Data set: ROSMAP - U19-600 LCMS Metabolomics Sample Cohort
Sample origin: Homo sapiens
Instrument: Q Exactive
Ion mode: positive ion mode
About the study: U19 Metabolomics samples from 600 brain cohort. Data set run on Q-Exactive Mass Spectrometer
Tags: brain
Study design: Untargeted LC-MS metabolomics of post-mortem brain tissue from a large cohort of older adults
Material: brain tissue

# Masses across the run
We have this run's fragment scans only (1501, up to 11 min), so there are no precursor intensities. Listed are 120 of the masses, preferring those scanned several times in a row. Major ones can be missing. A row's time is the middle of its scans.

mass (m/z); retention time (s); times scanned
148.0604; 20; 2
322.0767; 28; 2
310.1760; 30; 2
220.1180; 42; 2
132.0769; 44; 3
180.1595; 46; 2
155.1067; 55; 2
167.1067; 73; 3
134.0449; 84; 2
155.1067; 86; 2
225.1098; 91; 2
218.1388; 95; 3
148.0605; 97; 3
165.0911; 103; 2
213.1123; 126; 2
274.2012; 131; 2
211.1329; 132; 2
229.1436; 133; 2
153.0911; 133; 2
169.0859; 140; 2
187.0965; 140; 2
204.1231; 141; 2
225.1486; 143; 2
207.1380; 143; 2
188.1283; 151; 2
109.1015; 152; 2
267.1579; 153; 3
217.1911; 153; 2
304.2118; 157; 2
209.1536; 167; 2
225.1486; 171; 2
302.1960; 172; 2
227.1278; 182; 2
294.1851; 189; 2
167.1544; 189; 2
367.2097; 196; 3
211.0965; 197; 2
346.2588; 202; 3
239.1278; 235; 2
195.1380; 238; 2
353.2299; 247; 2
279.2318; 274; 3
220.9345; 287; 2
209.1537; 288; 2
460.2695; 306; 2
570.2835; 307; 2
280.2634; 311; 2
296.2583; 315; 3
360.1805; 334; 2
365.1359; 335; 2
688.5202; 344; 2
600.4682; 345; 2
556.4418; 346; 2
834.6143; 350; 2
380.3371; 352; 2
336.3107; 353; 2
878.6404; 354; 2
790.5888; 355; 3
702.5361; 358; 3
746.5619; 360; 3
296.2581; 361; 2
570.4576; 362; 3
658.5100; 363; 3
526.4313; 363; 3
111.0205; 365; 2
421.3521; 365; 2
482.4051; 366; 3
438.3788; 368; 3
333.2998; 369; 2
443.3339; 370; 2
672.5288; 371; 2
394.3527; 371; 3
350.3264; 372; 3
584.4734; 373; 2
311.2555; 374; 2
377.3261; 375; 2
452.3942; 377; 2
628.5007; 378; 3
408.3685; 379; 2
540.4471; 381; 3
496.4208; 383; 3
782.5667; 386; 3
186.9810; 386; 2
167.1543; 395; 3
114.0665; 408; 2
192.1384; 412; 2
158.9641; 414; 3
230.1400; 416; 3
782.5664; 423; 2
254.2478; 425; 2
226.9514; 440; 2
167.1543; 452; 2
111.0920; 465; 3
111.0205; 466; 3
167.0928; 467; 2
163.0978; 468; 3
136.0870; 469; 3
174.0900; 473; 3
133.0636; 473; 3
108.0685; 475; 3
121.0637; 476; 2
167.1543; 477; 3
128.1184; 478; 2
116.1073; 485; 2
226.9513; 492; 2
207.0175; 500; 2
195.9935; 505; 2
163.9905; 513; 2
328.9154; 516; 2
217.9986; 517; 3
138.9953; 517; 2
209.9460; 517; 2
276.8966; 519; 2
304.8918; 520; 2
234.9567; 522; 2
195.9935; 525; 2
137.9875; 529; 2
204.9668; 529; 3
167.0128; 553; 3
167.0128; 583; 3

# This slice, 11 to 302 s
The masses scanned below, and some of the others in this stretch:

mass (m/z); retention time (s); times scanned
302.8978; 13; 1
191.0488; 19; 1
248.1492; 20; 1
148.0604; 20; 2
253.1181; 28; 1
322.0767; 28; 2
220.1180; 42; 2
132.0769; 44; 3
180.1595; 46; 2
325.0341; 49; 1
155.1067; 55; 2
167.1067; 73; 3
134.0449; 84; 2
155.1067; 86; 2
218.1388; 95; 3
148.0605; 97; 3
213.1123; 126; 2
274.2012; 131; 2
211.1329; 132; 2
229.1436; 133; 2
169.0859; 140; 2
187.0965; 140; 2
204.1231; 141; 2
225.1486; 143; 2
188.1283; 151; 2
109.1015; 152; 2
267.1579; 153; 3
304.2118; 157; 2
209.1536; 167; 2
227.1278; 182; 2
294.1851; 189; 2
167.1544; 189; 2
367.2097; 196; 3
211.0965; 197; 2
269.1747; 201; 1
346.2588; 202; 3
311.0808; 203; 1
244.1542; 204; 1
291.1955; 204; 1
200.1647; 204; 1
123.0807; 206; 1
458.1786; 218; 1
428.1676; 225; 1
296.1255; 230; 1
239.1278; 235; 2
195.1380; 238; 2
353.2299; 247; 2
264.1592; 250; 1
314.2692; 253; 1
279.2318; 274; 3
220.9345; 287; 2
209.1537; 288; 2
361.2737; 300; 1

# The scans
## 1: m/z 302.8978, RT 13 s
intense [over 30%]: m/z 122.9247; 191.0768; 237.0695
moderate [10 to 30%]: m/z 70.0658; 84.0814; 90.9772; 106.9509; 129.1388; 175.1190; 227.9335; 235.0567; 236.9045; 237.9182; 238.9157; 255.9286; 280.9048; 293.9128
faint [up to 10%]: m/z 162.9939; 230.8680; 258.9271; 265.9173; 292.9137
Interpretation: Reads as inorganic or metal-containing ion.

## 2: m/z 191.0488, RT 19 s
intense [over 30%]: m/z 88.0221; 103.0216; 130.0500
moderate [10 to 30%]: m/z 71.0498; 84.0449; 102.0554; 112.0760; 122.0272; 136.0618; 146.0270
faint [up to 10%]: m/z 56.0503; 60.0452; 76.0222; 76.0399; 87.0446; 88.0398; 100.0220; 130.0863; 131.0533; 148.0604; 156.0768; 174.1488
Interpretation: C6H11N2O3S+; most likely C6H10N2O3S as [M+H]+. No structure assigned. Class: Carboxylic acids and derivatives.
Chance of each structure for C6H10N2O3S [M+H]+: 2-[[(4R)-1,3-thiazolidine-4-carbonyl]amino]acetic acid, O=C(O)CNC(=O)C1CSCN1 (in silico) 0.11 | other 0.89
Peak assignments: 56.0503: C3H6N+ | 60.0452: C2H6NO+ | 71.0498: C4H7O+ | 76.0222: C2H6NS+ | 76.0399: C2H6NO2+ | 84.0449: C4H6NO+ | 87.0446: C4H7O2+ | 88.0221: C3H6NS+ | 88.0398: C3H6NO2+ | 100.0220: C4H6NS+ (loss of C2H5NO3) | 102.0554: C4H8NO2+ (loss of C2H3NOS) | 103.0216: C4H7OS+ (loss of C2H4N2O2) | 112.0760: C6H10NO+ (loss of HNO2S) | 122.0272: C3H8NO2S+ (loss of C3H3NO) | 130.0500: C5H8NO3+ (loss of CH3NS) | 146.0270: C5H8NO2S+ (loss of CH3NO)

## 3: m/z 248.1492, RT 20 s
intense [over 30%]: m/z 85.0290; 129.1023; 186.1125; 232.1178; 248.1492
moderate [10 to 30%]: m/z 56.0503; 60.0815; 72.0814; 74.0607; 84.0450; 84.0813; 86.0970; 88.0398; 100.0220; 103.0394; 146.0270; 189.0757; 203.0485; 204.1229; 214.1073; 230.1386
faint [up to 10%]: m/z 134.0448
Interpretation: CAR 4:0;O, C11H21NO5, [M+H]+; acylcarnitine by its class-specific fragments. Only the carbons, unsaturation and extra oxygens of the chain are known.
Peak assignments: 56.0503: C3H6N+ | 60.0815: C3H10N+ | 72.0814: C4H10N+ | 74.0607: C3H8NO+ | 84.0450: C4H6NO+ | 84.0813: C5H10N+ | 85.0290: C4H5O2+ | 86.0970: C5H12N+ | 88.0398: C3H6NO2+ | 103.0394: C4H7O3+ | 134.0448: C4H8NO4+ | 186.1125: C9H16NO3+ (loss of C2H6O2) | 189.0757: C8H13O5+ (loss of C3H9N) | 204.1229: C9H18NO4+ (loss of C2H4O) | 214.1073: C10H16NO4+ | 230.1386: C11H20NO4+ (loss of H2O) | 232.1178: C10H18NO5+ (loss of CH4) | 248.1492: C11H22NO5+ precursor

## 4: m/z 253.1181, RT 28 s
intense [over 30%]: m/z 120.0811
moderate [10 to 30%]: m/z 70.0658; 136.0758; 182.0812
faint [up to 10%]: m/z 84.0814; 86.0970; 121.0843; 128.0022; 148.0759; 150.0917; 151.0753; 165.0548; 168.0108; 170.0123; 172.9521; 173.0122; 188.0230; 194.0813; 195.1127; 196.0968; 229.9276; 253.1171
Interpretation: C12H17N2O4+; most likely C12H16N2O4 as [M+H]+. No structure assigned. Class: Carboxylic acids and derivatives.
Peak assignments: 70.0658: C4H8N+ | 84.0814: C5H10N+ | 86.0970: C5H12N+ | 120.0811: C8H10N+ | 136.0758: C8H10NO+ | 148.0759: C9H10NO+ | 150.0917: C9H12NO+ | 165.0548: C9H9O3+ (loss of C3H8N2O) | 182.0812: C9H12NO3+ (loss of C3H5NO) | 196.0968: C10H14NO3+ (loss of C2H3NO) | 253.1171: C12H17N2O4+ precursor

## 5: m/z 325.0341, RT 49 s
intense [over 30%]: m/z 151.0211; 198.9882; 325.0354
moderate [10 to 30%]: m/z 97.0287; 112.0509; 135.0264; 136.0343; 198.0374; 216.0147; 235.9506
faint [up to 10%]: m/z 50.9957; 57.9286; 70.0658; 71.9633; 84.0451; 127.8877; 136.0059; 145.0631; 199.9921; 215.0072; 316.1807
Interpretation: C10H17N2O4S3+; most likely C10H16N2O4S3 as [M+H]+. No structure assigned. Class: Thiophenes.
Chance of each structure for C10H16N2O4S3 [M+H]+: Dorzolamide, CCNC1CC(C)S(=O)(=O)c2sc(S(N)(=O)=O)cc21 0.26 | other 0.74
Peak assignments: 70.0658: C4H8N+ | 84.0451: C4H6NO+ | 97.0287: C5H5O2+ | 135.0264: C8H7S+ | 136.0059: C3H6NO3S+ | 136.0343: C8H8S+• | 151.0211: C8H7OS+ | 198.9882: C8H7O2S2+ | 216.0147: C8H10NO2S2+ | 235.9506: C6H6NO3S3+ (loss of C4H11NO) | 325.0354: C10H17N2O4S3+ precursor

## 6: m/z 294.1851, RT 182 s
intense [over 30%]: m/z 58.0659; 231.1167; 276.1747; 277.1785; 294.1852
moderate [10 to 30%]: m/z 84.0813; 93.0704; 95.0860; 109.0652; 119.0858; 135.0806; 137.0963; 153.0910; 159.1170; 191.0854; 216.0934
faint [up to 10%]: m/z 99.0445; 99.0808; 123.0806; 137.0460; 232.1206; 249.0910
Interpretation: C20H24NO+; most likely C20H23NO as [M+H]+. No structure assigned.
Chance of each structure for C20H23NO [M+H]+: CN(C)CCCC1(O)c2ccccc2C=Cc2ccccc21 0.21 | E-10-Hydroxyamitriptyline, CN(C)CCC=C1c2ccccc2CC(O)c2ccccc21 0.18 | other 0.61
Peak assignments: 58.0659: C3H8N+ | 84.0813: C5H10N+ | 93.0704: C7H9+ | 95.0860: C7H11+ | 99.0808: C6H11O+ | 109.0652: C7H9O+ | 119.0858: C9H11+ | 123.0806: C8H11O+ | 135.0806: C9H11O+ | 137.0963: C9H13O+ | 159.1170: C12H15+ | 191.0854: C15H11+ | 216.0934: C17H12+• | 231.1167: C18H15+ | 276.1747: C20H22N+ (loss of H2O) | 294.1852: C20H24NO+ precursor

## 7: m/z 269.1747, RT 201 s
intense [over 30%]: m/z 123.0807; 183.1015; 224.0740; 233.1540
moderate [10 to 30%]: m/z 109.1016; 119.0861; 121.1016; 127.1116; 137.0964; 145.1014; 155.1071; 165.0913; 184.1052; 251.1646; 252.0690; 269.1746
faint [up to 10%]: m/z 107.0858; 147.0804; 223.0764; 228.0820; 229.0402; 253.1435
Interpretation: C15H25O4+; most likely C15H24O4 as [M+H]+. No structure assigned.
Peak assignments: 107.0858: C8H11+ | 109.1016: C8H13+ | 119.0861: C9H11+ | 121.1016: C9H13+ | 123.0807: C8H11O+ | 127.1116: C8H15O+ | 137.0964: C9H13O+ | 145.1014: C11H13+ | 147.0804: C10H11O+ | 155.1071: C9H15O2+ | 165.0913: C10H13O2+ | 183.1015: C10H15O3+ (loss of C5H10O) | 233.1540: C15H21O2+ (loss of 2 H2O) | 251.1646: C15H23O3+ (loss of H2O) | 253.1435: C14H21O4+ (loss of CH4) | 269.1746: C15H25O4+ precursor

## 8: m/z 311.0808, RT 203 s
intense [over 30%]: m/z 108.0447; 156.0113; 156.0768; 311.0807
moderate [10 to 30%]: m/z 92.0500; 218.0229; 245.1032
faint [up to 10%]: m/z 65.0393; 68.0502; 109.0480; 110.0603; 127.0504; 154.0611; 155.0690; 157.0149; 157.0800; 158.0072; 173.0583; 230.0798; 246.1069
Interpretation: [M+H]+ of Sulfadimethoxine (C12H14N4O4S); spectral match. COc1cc(NS(=O)(=O)c2ccc(N)cc2)nc(OC)n1 The isomer Sulfadoxine (COc1ncnc(NS(=O)(=O)c2ccc(N)cc2)c1OC) fits about as well.
Peak assignments: 65.0393: C5H5+ | 92.0500: C6H6N+ | 108.0447: C6H6NO+ | 110.0603: C6H8NO+ | 127.0504: C5H7N2O2+ | 154.0611: C6H8N3O2+ | 156.0113: C6H6NO2S+ | 156.0768: C6H10N3O2+ | 218.0229: C6H8N3O4S+ (loss of C6H7N) | 245.1032: C12H13N4O2+ (loss of H2O2S) | 311.0807: C12H15N4O4S+ precursor

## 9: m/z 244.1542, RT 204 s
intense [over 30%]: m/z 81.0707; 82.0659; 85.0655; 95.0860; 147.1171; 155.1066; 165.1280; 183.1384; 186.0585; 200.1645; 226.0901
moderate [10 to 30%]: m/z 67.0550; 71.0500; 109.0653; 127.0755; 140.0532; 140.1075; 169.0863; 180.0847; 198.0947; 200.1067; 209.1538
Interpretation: Composition C12H22NO4+; not identified further.
Peak assignments: 67.0550: C5H7+ | 71.0500: C4H7O+ | 81.0707: C6H9+ | 85.0655: C5H9O+ | 95.0860: C7H11+ | 109.0653: C7H9O+ | 127.0755: C7H11O2+ | 147.1171: C11H15+ | 155.1066: C9H15O2+ (loss of C3H7NO2) | 165.1280: C11H17O+ (loss of CH5NO3) | 169.0863: C9H13O3+ (loss of C3H9NO) | 183.1384: C11H19O2+ (loss of CH3NO2) | 200.1645: C11H22NO2+ (loss of CO2)

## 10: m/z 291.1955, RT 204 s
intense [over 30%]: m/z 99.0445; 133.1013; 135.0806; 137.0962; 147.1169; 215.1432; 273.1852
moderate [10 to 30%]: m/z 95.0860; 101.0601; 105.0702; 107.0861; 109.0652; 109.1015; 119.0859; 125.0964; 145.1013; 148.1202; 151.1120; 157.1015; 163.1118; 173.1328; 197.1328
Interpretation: Composition C18H27O3+; not identified further.
Peak assignments: 95.0860: C7H11+ | 99.0445: C5H7O2+ | 101.0601: C5H9O2+ | 105.0702: C8H9+ | 107.0861: C8H11+ | 109.0652: C7H9O+ | 109.1015: C8H13+ | 119.0859: C9H11+ | 125.0964: C8H13O+ | 133.1013: C10H13+ | 135.0806: C9H11O+ | 137.0962: C9H13O+ | 145.1013: C11H13+ | 147.1169: C11H15+ | 151.1120: C10H15O+ | 157.1015: C12H13+ | 163.1118: C11H15O+ | 173.1328: C13H17+ | 197.1328: C15H17+ | 215.1432: C15H19O+ (loss of C3H8O2) | 273.1852: C18H25O2+ (loss of H2O)

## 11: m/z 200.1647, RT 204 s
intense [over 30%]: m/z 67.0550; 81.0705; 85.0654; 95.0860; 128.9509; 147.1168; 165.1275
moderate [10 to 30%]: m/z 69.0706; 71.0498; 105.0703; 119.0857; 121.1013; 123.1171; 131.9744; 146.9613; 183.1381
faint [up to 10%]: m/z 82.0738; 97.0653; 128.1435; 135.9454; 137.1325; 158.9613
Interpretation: Composition C11H22NO2+; not identified further.
Peak assignments: 67.0550: C5H7+ | 69.0706: C5H9+ | 71.0498: C4H7O+ | 81.0705: C6H9+ | 85.0654: C5H9O+ | 95.0860: C7H11+ | 97.0653: C6H9O+ | 105.0703: C8H9+ | 119.0857: C9H11+ | 121.1013: C9H13+ | 123.1171: C9H15+ (loss of C2H7NO2) | 137.1325: C10H17+ (loss of CH5NO2) | 147.1168: C11H15+ (loss of 2 H2O + NH3) | 165.1275: C11H17O+ (loss of H2O + NH3) | 183.1381: C11H19O2+ (loss of NH3)

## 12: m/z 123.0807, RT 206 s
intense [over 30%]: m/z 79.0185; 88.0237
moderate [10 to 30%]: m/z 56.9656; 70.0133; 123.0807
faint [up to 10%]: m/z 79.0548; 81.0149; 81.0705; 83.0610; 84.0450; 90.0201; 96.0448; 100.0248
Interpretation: C8H11O+; most likely C8H10O as [M+H]+. No structure assigned.
Peak assignments: 79.0185: C5H3O+ (loss of C3H8) | 79.0548: C6H7+ (loss of C2H4O) | 81.0705: C6H9+ (loss of C2H2O) | 123.0807: C8H11O+ precursor

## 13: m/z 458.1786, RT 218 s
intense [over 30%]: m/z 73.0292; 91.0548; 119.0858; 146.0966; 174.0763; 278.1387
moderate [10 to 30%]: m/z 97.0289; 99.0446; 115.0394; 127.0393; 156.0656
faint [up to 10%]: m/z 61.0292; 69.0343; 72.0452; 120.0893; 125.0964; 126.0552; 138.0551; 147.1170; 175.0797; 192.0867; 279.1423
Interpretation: Small ions: 174.0763 C7H12NO4+, 156.0656 C7H10NO3+, 147.1170 C11H15+, 146.0966 C10H12N+, 138.0551 C7H8NO2+, 127.0393 C6H7O3+, 126.0552 C6H8NO2+, 125.0964 C8H13O+, 119.0858 C9H11+, 115.0394 C5H7O3+, 99.0446 C5H7O2+, 97.0289 C5H5O2+, 91.0548 C7H7+. Tentative formulas, best first: C22H29NNaO8+, score 0.20.

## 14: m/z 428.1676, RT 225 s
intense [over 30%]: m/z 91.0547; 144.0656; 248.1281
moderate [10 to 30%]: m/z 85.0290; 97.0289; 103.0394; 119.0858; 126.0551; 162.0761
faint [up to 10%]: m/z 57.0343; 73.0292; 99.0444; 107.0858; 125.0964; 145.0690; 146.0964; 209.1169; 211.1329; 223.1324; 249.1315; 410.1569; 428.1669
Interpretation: Small ions: 144.0656 C6H10NO3+, 126.0551 C6H8NO2+, 119.0858 C9H11+, 103.0394 C4H7O3+, 97.0289 C5H5O2+, 91.0547 C7H7+, 85.0290 C4H5O2+. Tentative formulas, best first: C21H27NNaO7+, score 0.41; C19H30N3O4S2+, score 0.08.

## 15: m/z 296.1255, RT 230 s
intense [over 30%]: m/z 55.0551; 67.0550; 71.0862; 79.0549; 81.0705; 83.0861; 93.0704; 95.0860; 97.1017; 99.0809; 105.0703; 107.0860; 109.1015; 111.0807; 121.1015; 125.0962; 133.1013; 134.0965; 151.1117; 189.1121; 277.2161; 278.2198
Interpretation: Small ions: 151.1117 C10H15O+, 134.0965 C9H12N+, 133.1013 C10H13+, 125.0962 C8H13O+, 121.1015 C9H13+, 111.0807 C7H11O+, 109.1015 C8H13+, 107.0860 C8H11+, 105.0703 C8H9+, 99.0809 C6H11O+, 97.1017 C7H13+, 95.0860 C7H11+, 93.0704 C7H9+, 83.0861 C6H11+, 81.0705 C6H9+, 79.0549 C6H7+.

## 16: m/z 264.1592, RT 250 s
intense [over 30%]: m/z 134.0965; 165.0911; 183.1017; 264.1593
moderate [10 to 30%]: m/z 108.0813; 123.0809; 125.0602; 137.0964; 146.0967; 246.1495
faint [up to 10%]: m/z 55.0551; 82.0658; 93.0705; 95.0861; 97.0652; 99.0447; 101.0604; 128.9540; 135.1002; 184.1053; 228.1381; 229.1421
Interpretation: Composition C15H22NO3+; not identified further.
Peak assignments: 55.0551: C4H7+ | 82.0658: C5H8N+ | 93.0705: C7H9+ | 95.0861: C7H11+ | 97.0652: C6H9O+ | 99.0447: C5H7O2+ | 101.0604: C5H9O2+ | 108.0813: C7H10N+ | 123.0809: C8H11O+ | 125.0602: C7H9O2+ | 134.0965: C9H12N+ | 137.0964: C9H13O+ | 146.0967: C10H12N+ | 165.0911: C10H13O2+ (loss of C5H9NO) | 183.1017: C10H15O3+ (loss of C5H7N) | 228.1381: C15H18NO+ (loss of 2 H2O) | 246.1495: C15H20NO2+ (loss of H2O) | 264.1593: C15H22NO3+ precursor

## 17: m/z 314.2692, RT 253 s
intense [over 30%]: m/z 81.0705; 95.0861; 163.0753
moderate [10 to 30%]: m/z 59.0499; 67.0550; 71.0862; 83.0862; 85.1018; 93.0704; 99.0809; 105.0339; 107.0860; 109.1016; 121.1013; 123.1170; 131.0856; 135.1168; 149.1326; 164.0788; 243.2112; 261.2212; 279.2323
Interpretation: Composition C18H36NO3+; not identified further.
Peak assignments: 59.0499: C3H7O+ | 67.0550: C5H7+ | 71.0862: C5H11+ | 81.0705: C6H9+ | 83.0862: C6H11+ | 85.1018: C6H13+ | 93.0704: C7H9+ | 95.0861: C7H11+ | 99.0809: C6H11O+ | 105.0339: C7H5O+ | 107.0860: C8H11+ | 109.1016: C8H13+ | 121.1013: C9H13+ | 123.1170: C9H15+ | 131.0856: C10H11+ | 135.1168: C10H15+ | 149.1326: C11H17+ | 243.2112: C18H27+ | 261.2212: C18H29O+ (loss of 2 H2O + NH3) | 279.2323: C18H31O2+ (loss of H2O + NH3)

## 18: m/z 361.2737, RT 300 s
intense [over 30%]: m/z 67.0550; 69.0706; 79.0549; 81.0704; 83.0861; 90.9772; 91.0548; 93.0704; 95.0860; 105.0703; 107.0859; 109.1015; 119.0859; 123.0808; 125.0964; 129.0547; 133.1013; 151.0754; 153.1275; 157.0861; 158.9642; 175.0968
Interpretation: Composition C23H37O3+; not identified further.
Peak assignments: 67.0550: C5H7+ | 69.0706: C5H9+ | 79.0549: C6H7+ | 81.0704: C6H9+ | 83.0861: C6H11+ | 91.0548: C7H7+ | 93.0704: C7H9+ | 95.0860: C7H11+ | 105.0703: C8H9+ | 107.0859: C8H11+ | 109.1015: C8H13+ | 119.0859: C9H11+ | 123.0808: C8H11O+ | 125.0964: C8H13O+ | 129.0547: C6H9O3+ | 133.1013: C10H13+ | 151.0754: C9H11O2+ | 153.1275: C10H17O+ | 157.0861: C8H13O3+

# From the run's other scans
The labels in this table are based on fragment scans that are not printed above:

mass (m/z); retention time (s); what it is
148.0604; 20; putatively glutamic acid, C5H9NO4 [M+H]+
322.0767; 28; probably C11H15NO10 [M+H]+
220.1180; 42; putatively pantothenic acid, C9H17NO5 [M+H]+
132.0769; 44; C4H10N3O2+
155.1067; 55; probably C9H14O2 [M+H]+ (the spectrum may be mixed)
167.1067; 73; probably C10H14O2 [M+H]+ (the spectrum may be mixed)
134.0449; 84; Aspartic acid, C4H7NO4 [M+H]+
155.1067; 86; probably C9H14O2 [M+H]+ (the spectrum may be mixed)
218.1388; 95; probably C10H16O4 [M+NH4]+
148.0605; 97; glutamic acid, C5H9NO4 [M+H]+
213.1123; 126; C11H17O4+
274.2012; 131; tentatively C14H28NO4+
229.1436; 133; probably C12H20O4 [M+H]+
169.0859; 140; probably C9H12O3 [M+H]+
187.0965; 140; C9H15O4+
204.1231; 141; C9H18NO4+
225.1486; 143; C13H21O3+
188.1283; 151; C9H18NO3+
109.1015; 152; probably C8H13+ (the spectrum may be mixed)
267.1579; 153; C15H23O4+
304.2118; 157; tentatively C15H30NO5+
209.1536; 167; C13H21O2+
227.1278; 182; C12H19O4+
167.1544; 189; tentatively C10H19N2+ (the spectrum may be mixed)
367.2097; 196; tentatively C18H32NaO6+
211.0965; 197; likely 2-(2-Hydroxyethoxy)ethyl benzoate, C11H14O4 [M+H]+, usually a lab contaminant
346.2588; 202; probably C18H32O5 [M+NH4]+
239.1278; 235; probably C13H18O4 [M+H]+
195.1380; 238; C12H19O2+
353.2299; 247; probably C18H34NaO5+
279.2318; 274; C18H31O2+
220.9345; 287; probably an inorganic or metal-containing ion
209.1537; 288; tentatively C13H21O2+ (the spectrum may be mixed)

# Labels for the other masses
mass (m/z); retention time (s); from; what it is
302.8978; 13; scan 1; probably an inorganic or metal-containing ion
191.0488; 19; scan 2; probably C6H10N2O3S [M+H]+
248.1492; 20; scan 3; CAR 4:0;O, C11H21NO5 [M+H]+
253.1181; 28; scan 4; probably C12H16N2O4 [M+H]+
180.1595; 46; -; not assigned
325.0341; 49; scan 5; probably C10H16N2O4S3 [M+H]+
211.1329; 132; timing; probably [M+H-H2O]+ of the molecule that gives 229.1436 (C12H20O4)
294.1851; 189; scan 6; probably C20H23NO [M+H]+
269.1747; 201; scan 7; probably C15H24O4 [M+H]+
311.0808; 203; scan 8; putatively Sulfadimethoxine or an isomer, C12H14N4O4S [M+H]+, often an added standard
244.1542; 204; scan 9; C12H22NO4+
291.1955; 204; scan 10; C18H27O3+
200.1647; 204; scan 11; C11H22NO2+
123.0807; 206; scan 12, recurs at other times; probably C8H10O [M+H]+ (perhaps background, or a peak's tail)
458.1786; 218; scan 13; not assigned
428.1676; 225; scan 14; not assigned
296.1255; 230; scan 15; not assigned
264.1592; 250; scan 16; C15H22NO3+
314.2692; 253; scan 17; C18H36NO3+
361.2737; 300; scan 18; C23H37O3+

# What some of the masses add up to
- At 133 s, 2 masses probably come from one molecule, C12H20O4: 229.1436 [M+H]+ and 211.1329 [M+H-H2O]+.